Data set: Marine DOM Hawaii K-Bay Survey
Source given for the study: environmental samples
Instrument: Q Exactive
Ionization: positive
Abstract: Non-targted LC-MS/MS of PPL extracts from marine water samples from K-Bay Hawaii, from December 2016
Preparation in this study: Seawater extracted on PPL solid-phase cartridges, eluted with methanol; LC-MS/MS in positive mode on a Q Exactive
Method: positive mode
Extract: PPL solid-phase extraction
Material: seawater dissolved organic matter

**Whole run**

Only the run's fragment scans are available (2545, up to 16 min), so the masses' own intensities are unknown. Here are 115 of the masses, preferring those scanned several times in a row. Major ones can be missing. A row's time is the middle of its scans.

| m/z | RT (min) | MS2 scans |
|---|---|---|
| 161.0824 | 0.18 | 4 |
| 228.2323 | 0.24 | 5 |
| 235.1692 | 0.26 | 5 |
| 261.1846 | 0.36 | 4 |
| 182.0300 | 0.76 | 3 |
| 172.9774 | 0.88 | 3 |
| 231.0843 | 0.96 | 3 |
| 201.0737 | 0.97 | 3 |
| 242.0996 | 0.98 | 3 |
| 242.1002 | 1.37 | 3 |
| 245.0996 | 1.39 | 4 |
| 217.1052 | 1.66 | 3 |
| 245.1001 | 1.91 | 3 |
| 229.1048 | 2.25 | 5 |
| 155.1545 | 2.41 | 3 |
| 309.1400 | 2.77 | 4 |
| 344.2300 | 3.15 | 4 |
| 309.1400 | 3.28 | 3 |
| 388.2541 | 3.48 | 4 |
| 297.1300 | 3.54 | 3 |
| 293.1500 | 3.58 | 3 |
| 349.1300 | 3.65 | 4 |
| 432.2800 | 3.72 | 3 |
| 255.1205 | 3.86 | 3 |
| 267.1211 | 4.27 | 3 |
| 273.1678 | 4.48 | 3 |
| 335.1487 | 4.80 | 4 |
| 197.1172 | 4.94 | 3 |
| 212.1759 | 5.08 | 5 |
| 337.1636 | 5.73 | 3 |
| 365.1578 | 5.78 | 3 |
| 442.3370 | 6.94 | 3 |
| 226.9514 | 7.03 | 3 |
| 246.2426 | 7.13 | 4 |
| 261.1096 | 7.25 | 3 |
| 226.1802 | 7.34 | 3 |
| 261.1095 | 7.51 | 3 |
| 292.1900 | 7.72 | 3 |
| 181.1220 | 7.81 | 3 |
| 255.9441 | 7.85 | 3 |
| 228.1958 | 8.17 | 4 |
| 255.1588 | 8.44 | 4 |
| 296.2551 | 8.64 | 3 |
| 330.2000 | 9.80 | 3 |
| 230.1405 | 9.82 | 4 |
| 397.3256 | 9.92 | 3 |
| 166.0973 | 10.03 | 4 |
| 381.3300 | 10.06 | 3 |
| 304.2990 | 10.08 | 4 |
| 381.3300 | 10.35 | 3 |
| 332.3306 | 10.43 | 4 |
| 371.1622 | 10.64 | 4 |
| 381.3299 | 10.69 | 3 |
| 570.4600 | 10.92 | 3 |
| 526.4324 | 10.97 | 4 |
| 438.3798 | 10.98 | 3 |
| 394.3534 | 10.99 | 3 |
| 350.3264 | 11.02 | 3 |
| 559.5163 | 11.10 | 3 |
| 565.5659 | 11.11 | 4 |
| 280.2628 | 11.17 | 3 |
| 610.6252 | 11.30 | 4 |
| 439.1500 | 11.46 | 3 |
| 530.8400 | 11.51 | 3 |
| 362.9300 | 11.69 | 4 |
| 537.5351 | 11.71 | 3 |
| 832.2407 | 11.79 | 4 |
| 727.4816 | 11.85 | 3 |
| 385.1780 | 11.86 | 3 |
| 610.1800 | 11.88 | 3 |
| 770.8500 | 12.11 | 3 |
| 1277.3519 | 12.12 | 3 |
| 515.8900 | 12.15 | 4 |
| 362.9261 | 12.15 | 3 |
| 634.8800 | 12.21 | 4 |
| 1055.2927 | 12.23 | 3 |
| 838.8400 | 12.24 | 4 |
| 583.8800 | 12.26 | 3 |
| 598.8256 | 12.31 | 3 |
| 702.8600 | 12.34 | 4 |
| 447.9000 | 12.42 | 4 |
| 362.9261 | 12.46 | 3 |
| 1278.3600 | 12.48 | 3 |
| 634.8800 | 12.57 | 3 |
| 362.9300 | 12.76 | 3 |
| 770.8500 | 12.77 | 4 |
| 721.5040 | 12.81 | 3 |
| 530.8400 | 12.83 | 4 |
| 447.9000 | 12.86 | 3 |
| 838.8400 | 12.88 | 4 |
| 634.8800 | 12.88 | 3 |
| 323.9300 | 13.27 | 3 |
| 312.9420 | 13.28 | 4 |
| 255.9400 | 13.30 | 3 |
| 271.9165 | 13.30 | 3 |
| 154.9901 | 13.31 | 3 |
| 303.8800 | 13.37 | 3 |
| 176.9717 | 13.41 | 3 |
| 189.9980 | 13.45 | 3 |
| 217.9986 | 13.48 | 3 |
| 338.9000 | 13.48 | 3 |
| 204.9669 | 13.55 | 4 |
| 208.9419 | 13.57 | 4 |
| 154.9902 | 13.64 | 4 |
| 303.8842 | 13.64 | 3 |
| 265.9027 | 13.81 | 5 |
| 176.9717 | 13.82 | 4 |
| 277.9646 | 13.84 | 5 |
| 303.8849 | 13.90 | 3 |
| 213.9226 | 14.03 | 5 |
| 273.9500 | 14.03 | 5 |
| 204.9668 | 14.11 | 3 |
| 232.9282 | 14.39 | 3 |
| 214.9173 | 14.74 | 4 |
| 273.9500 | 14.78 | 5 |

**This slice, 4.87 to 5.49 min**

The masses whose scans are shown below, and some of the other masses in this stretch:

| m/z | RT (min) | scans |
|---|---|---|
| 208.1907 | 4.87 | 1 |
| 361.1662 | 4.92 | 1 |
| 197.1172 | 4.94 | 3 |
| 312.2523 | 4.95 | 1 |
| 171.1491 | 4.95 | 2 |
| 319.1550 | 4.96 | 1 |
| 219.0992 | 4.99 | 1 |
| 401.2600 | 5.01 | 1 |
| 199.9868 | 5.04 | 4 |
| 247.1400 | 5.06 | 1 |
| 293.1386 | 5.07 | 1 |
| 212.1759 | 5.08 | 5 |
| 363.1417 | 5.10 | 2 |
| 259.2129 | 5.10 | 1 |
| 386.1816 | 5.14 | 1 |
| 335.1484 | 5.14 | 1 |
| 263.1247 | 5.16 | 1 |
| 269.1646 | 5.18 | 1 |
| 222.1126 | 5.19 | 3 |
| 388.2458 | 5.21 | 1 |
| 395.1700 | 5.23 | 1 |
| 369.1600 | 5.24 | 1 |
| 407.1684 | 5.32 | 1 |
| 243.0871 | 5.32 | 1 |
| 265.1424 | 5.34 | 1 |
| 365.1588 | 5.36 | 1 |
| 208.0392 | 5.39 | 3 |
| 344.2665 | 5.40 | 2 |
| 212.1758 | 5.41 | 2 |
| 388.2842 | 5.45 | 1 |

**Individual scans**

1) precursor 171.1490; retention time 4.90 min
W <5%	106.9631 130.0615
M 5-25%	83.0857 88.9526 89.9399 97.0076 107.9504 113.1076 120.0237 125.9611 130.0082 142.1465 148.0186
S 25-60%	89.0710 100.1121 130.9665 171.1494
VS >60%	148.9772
Ion C9H19N2O+, likely [M+H]+ of C9H18N2O; structure open. Some main peaks are unassigned, so the spectrum may be mixed.

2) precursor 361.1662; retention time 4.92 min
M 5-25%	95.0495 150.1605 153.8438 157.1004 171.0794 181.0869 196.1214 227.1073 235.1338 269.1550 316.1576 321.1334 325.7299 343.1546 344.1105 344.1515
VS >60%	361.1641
Composition C20H25O6+; not identified further. This scan alone may not settle the call. Confidence 0.94.
Peak assignments:
- 361.1641 C20H25O6+ precursor
- 343.1546 C20H23O5+ loss of H2O
- 321.1334 C17H21O6+ loss of C3H4
- 269.1550 C18H21O2+ loss of C2H4O4
- 235.1338 C14H19O3+
- 227.1073 C15H15O2+
- 181.0869 C10H13O3+
- 171.0794 C12H11O+
- 157.1004 C12H13+
- 95.0495 C6H7O+

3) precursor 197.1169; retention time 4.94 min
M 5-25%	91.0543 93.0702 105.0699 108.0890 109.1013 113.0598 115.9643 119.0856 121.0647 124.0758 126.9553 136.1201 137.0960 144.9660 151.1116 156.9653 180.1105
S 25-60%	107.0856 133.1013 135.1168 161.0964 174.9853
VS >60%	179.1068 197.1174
[M+H]+ of C11H16O3, probably Loliolide, CC1(C)CC(O)CC2(C)OC(=O)C=C12. Confidence 0.81. Class: Benzofurans.
Peak assignments:
- 197.1174 C11H17O3+ precursor
- 179.1068 C11H15O2+ loss of H2O
- 161.0964 C11H13O+ loss of 2 H2O
- 151.1116 C10H15O+ loss of CH2O2
- 137.0960 C9H13O+ loss of C2H4O2
- 135.1168 C10H15+ loss of CH2O3
- 133.1013 C10H13+ loss of CH2O2 + H2O
- 121.0647 C8H9O+ loss of C3H8O2
- 119.0856 C9H11+ loss of C2H6O3
- 113.0598 C6H9O2+ loss of C5H8O
- 109.1013 C8H13+ loss of C3H4O3
- 107.0856 C8H11+ loss of C3H6O3
- 105.0699 C8H9+ loss of C3H8O3
- 93.0702 C7H9+
- 91.0543 C7H7+
Candidates for C11H16O3 [M+H]+, with the chance of each:
- Loliolide, CC1(C)CC(O)CC2(C)OC(=O)C=C12 0.81
- something else 0.19

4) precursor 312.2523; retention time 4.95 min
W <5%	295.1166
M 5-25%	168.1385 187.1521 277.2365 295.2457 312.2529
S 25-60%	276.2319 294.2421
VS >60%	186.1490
Ion C18H34NO3+, likely [M+H]+ of C18H33NO3; structure open. Confidence 0.84.
Peak assignments:
- 312.2529 C18H34NO3+ precursor
- 294.2421 C18H32NO2+ loss of H2O
- 276.2319 C18H30NO+ loss of 2 H2O
- 186.1490 C10H20NO2+
- 168.1385 C10H18NO+

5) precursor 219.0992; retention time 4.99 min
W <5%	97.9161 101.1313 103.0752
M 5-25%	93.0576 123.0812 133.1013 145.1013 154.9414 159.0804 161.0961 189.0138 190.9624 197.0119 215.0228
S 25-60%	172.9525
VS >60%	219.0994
Comes out with scan 3, and together they fit one molecule, C11H16O3, as [M+H]+ there and [M+Na]+ here. So this ion is probably C11H16NaO3+.

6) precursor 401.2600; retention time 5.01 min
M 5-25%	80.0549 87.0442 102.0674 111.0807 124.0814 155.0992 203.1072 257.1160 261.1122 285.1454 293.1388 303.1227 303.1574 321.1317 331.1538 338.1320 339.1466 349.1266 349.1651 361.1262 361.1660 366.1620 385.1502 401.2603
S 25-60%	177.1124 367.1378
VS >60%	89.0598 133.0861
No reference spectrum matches. No formula scored well.

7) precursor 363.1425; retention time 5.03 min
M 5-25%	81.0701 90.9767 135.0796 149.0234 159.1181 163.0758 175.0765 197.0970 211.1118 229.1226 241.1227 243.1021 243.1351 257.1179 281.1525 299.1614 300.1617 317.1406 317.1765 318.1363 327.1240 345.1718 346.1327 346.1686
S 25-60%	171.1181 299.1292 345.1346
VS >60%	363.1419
Ion C19H23O7+, likely [M+H]+ of C19H22O7; structure open. Confidence 0.71.
Peak assignments:
- 363.1419 C19H23O7+ precursor
- 345.1346 C19H21O6+ loss of H2O
- 327.1240 C19H19O5+ loss of 2 H2O
- 317.1406 C18H21O5+ loss of CH2O2
- 299.1292 C18H19O4+ loss of CH2O2 + H2O
- 257.1179 C16H17O3+
- 243.1021 C15H15O3+
- 241.1227 C16H17O2+
- 229.1226 C15H17O2+
- 211.1118 C15H15O+
- 197.0970 C14H13O+
- 175.0765 C11H11O2+
- 171.1181 C13H15+
- 163.0758 C10H11O2+
- 159.1181 C12H15+
- 149.0234 C8H5O3+
- 135.0796 C9H11O+
- 81.0701 C6H9+

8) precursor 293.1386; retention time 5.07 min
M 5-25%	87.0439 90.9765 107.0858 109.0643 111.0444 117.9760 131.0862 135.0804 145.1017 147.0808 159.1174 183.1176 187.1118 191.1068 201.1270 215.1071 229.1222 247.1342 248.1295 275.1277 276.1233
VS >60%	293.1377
Ion C16H21O5+, likely [M+H]+ of C16H20O5; structure open. Confidence 0.79.
Peak assignments:
- 293.1377 C16H21O5+ precursor
- 275.1277 C16H19O4+ loss of H2O
- 247.1342 C15H19O3+ loss of CH2O2
- 229.1222 C15H17O2+ loss of CH2O2 + H2O
- 215.1071 C14H15O2+ loss of C2H6O3
- 201.1270 C14H17O+ loss of C2H4O4
- 191.1068 C12H15O2+
- 187.1118 C13H15O+
- 183.1176 C14H15+
- 159.1174 C12H15+
- 147.0808 C10H11O+
- 145.1017 C11H13+
- 135.0804 C9H11O+
- 131.0862 C10H11+
- 111.0444 C6H7O2+
- 109.0643 C7H9O+
- 107.0858 C8H11+
- 87.0439 C4H7O2+
Candidates for C16H20O5 [M+H]+, with the chance of each:
- CC1C2(C)C(=O)OCC2(C)C23CC4OC4(C)C12CC(=O)O3 0.29
- something else 0.71

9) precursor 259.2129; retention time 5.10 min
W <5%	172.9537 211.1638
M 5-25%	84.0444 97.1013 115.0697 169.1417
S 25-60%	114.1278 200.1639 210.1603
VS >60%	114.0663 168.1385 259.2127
Ion C12H27N4O2+, likely [M+H]+ of C12H26N4O2; structure open. Confidence 0.85. Class: Carboxylic acids and derivatives.
Peak assignments:
- 259.2127 C12H27N4O2+ precursor
- 210.1603 C11H20N3O+
- 200.1639 C11H22NO2+ loss of CH5N3
- 168.1385 C10H18NO+ loss of C2H9N3O
- 114.1278 C7H16N+
- 114.0663 C4H8N3O+
- 97.1013 C7H13+
- 84.0444 C4H6NO+

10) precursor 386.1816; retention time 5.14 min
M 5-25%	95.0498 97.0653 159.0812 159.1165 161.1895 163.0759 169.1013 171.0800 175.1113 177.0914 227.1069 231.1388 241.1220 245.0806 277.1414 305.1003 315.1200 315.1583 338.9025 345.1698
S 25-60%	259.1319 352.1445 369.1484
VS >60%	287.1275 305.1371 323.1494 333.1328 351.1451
Best ion formula, uncertain: C18H28NO8+. Confidence 0.80.
Peak assignments:
- 351.1451 C18H23O7+ loss of H2O + NH3
- 333.1328 C18H21O6+ loss of 2 H2O + NH3
- 323.1494 C17H23O6+ loss of CH5NO2
- 305.1371 C17H21O5+
- 305.1003 C16H17O6+
- 287.1275 C17H19O4+
- 277.1414 C16H21O4+
- 259.1319 C16H19O3+
- 241.1220 C16H17O2+
- 231.1388 C15H19O2+
- 227.1069 C15H15O2+
- 177.0914 C11H13O2+
- 175.1113 C12H15O+
- 171.0800 C12H11O+
- 169.1013 C13H13+
- 163.0759 C10H11O2+
- 159.1165 C12H15+
- 159.0812 C11H11O+
- 97.0653 C6H9O+
- 95.0498 C6H7O+

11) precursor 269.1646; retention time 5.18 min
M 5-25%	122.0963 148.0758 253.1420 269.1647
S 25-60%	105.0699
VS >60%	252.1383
[M+H]+ of C17H20N2O, probably 2-(2-aminoethyl)-N-(2-phenylethyl)benzamide, NCCc1ccccc1C(=O)NCCc1ccccc1. Confidence 0.73. Class: Benzene and substituted derivatives.
Peak assignments:
- 269.1647 C17H21N2O+ precursor
- 252.1383 C17H18NO+ loss of NH3
- 148.0758 C9H10NO+
- 122.0963 C8H12N+
- 105.0699 C8H9+ (*CCc1ccccc1)
Candidates for C17H20N2O [M+H]+, with the chance of each:
- 2-(2-aminoethyl)-N-(2-phenylethyl)benzamide, NCCc1ccccc1C(=O)NCCc1ccccc1 0.73
- something else 0.27

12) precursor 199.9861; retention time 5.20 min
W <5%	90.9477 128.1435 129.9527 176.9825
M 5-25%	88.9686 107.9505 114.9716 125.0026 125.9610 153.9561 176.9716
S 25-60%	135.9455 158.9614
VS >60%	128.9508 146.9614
Likely inorganic or metal-containing ion. Confidence 0.80.

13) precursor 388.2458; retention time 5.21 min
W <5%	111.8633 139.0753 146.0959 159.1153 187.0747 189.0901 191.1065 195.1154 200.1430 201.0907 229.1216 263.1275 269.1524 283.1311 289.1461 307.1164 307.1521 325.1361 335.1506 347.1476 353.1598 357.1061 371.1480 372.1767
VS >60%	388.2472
Best ion formula, uncertain: C23H34NO4+. This scan alone may not settle the call.

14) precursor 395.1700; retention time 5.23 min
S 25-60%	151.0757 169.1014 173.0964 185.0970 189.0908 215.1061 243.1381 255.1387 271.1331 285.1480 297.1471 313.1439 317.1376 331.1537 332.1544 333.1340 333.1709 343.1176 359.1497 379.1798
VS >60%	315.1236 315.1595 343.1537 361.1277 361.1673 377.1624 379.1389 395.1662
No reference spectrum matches. Ranked ion formulas (unconfirmed): C20H27O8+ 0.72; C21H23N4O4+ 0.27. If right, neutral C20H26O8, [M+H]+. Assuming C20H27O8+: peaks explained: 379.1389 C19H23O8+, 377.1624 C20H25O7+, 361.1277 C19H21O7+, 359.1497 C20H23O6+, 343.1176 C19H19O6+, 333.1709 C19H25O5+, 333.1340 C18H21O6+, 331.1537 C19H23O5+, 317.1376 C18H21O5+, 315.1595 C19H23O4+, 315.1236 C18H19O5+, 313.1439 C19H21O4+, 297.1471 C19H21O3+, 285.1480 C18H21O3+, 271.1331 C17H19O3+, 255.1387 C17H19O2+, 243.1381 C16H19O2+, 215.1061 C14H15O2+, 189.0908 C12H13O2+, 185.0970 C13H13O+, 173.0964 C12H13O+, 169.1014 C13H13+, 151.0757 C9H11O2+. Precursor loses 2 H2O to 359.1497, CH2O2 + H2O to 331.1537, C6H12O6 to 215.1061.

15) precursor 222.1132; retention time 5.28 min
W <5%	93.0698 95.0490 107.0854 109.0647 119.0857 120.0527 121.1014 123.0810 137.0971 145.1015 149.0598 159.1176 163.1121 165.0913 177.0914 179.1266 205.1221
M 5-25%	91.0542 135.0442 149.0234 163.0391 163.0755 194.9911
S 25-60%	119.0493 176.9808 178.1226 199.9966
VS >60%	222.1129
Best ion formula, uncertain: C12H16NO3+. Confidence 0.79.
Peak assignments:
- 222.1129 C12H16NO3+ precursor
- 178.1226 C11H16NO+ loss of CO2
- 177.0914 C11H13O2+ loss of CH3NO
- 165.0913 C10H13O2+ loss of C2H3NO
- 163.1121 C11H15O+ loss of CHNO2
- 163.0755 C10H11O2+ loss of C2H5NO
- 163.0391 C9H7O3+ loss of C3H9N
- 149.0598 C9H9O2+ loss of C3H7NO
- 149.0234 C8H5O3+ loss of C4H11N
- 145.1015 C11H13+ loss of CH3NO3
- 137.0971 C9H13O+ loss of C3H3NO2
- 135.0442 C8H7O2+ loss of C4H9NO
- 123.0810 C8H11O+ loss of C4H5NO2
- 121.1014 C9H13+
- 119.0857 C9H11+
- 119.0493 C8H7O+
- 109.0647 C7H9O+
- 107.0854 C8H11+
- 95.0490 C6H7O+
- 93.0698 C7H9+
- 91.0542 C7H7+

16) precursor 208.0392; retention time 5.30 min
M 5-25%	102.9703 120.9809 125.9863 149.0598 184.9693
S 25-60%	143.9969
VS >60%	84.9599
Likely calcium adduct ion: CaC7H10N3O2+. Confidence 0.80.

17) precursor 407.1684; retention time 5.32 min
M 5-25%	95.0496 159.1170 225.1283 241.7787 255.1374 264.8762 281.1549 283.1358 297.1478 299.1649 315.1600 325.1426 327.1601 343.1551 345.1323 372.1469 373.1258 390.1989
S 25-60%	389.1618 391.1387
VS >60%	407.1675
Ion C21H27O8+, likely [M+H]+ of C21H26O8; structure open. This scan alone may not settle the call. Confidence 0.85.
Peak assignments:
- 407.1675 C21H27O8+ precursor
- 391.1387 C20H23O8+ loss of CH4
- 389.1618 C21H25O7+ loss of H2O
- 373.1258 C20H21O7+
- 345.1323 C19H21O6+ loss of C2H6O2
- 343.1551 C20H23O5+ loss of CH2O2 + H2O
- 327.1601 C20H23O4+ loss of CH4O4
- 325.1426 C20H21O4+
- 315.1600 C19H23O4+ loss of C2H4O4
- 299.1649 C19H23O3+
- 297.1478 C19H21O3+
- 281.1549 C19H21O2+
- 255.1374 C17H19O2+
- 225.1283 C16H17O+
- 159.1170 C12H15+
- 95.0496 C6H7O+
Candidates for C21H26O8 [M+H]+, with the chance of each:
- C=C1C(O)C2(O)OCC34C(CC5C(C)=CC(=O)C(O)C5(C)C23)OC(=O)C(OC)C14 0.07
- CC1=CC(=O)C(O)C2(C)C1CC1OC(=O)CC3(O)C4(C)OCC13C2C(=CO)C4O 0.04
- C=C(C)C1CC23OC4(OC4C2(C(=O)OC)O3)C(C(=C)C)C2CC(CC1O)C(=O)O2 (in silico) 0.03
- something else 0.86

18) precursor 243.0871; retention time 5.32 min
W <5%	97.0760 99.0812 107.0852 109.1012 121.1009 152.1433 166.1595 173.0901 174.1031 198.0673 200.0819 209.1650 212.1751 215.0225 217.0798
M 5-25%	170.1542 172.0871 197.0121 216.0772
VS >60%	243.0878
[M+H]+ of C12H10N4O2, probably lumichrome, Cc1cc2nc3[nH]c(=O)[nH]c(=O)c3nc2cc1C. Confidence 0.87. Class: Pteridines and derivatives.
Peak assignments:
- 243.0878 C12H11N4O2+ precursor
- 216.0772 C11H10N3O2+ loss of HCN
- 200.0819 C11H10N3O+ loss of HNCO
- 198.0673 C11H8N3O+ loss of CH3NO
- 172.0871 C10H10N3+ loss of C2HNO2
Candidates for C12H10N4O2 [M+H]+, with the chance of each:
- lumichrome, Cc1cc2nc3[nH]c(=O)[nH]c(=O)c3nc2cc1C 0.87
- something else 0.13

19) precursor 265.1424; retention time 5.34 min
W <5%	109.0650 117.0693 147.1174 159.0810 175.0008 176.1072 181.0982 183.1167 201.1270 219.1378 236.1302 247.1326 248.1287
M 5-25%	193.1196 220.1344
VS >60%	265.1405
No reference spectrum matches. No formula scored well. Precursor loses H2O to 247.1326, CH2O2 to 219.1378, CH2O2 + H2O to 201.1270.

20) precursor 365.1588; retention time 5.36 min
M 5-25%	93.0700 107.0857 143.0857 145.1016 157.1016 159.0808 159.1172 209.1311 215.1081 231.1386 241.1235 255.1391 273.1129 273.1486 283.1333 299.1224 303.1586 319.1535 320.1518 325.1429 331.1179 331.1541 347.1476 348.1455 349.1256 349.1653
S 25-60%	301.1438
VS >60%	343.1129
Best ion formula, uncertain: C19H25O7+.

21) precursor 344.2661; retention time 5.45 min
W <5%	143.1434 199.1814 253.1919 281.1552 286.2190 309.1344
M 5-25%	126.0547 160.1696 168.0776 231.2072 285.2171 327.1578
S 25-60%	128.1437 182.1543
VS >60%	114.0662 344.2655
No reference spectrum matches. No formula scored well.

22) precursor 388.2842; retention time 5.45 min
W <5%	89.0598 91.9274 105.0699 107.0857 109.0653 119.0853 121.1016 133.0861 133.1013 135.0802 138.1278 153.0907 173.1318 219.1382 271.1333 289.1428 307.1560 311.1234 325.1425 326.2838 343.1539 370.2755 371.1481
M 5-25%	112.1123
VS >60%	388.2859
Best ion formula, uncertain: C24H38NO3+. Confidence 0.83.
Peak assignments:
- 388.2859 C24H38NO3+ precursor
- 370.2755 C24H36NO2+ loss of H2O
- 326.2838 C23H36N+ loss of CH2O3
- 219.1382 C14H19O2+
- 173.1318 C13H17+
- 153.0907 C9H13O2+
- 138.1278 C9H16N+
- 135.0802 C9H11O+
- 133.1013 C10H13+
- 121.1016 C9H13+
- 119.0853 C9H11+
- 112.1123 C7H14N+
- 109.0653 C7H9O+
- 107.0857 C8H11+
- 105.0699 C8H9+

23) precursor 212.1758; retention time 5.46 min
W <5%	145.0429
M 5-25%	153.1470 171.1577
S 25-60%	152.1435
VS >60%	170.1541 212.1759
Ion C11H22N3O+, likely [M+H]+ of C11H21N3O; structure open. This scan alone may not settle the call. Confidence 0.76.
Peak assignments:
- 212.1759 C11H22N3O+ precursor
- 170.1541 C10H20NO+ loss of CH2N2
- 152.1435 C10H18N+ loss of CH4N2O

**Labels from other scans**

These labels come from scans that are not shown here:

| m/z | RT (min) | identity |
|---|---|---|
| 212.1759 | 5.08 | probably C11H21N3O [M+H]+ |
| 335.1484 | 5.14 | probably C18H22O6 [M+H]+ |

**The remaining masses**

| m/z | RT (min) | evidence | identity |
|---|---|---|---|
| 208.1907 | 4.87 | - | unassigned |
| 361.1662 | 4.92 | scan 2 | probably C20H25O6+ |
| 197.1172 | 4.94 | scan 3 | likely Loliolide, C11H16O3 [M+H]+ |
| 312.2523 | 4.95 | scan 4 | probably C18H33NO3 [M+H]+ |
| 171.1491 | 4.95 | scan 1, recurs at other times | probably C9H18N2O [M+H]+ (the spectrum may be mixed) (perhaps background, or a peak's tail) |
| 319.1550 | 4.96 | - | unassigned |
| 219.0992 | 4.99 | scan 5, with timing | probably [M+Na]+ of the molecule that gives 197.1172 (likely Loliolide) |
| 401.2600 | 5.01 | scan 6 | unassigned |
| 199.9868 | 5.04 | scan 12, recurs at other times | probably an inorganic or metal-containing ion (perhaps background, or a peak's tail) |
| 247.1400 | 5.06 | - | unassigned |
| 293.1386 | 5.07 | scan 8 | probably C16H20O5 [M+H]+ |
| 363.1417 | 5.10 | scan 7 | probably C19H22O7 [M+H]+ |
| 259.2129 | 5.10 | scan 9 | probably C12H26N4O2 [M+H]+ |
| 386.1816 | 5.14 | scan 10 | tentatively C18H28NO8+ |
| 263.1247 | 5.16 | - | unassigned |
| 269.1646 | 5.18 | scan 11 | likely 2-(2-aminoethyl)-N-(2-phenylethyl)benzamide, C17H20N2O [M+H]+ |
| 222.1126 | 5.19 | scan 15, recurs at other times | tentatively C12H16NO3+ (perhaps background, or a peak's tail) |
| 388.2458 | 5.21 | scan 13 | tentatively C23H34NO4+ |
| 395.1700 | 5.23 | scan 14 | unassigned |
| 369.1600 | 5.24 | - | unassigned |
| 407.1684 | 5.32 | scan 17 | probably C21H26O8 [M+H]+ |
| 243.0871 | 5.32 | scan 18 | likely lumichrome, C12H10N4O2 [M+H]+ |
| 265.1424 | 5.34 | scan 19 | unassigned |
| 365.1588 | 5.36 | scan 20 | tentatively C19H25O7+ |
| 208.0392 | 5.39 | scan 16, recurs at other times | probably a calcium adduct ion (perhaps background, or a peak's tail) |
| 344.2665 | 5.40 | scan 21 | unassigned |
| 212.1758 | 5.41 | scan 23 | probably C11H21N3O [M+H]+ |
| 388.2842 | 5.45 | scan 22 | tentatively C24H38NO3+ |

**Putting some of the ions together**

- At 4.94 min, 2 masses probably come from one molecule, likely Loliolide (C11H16O3): 197.1172 [M+H]+ and 219.0992 [M+Na]+.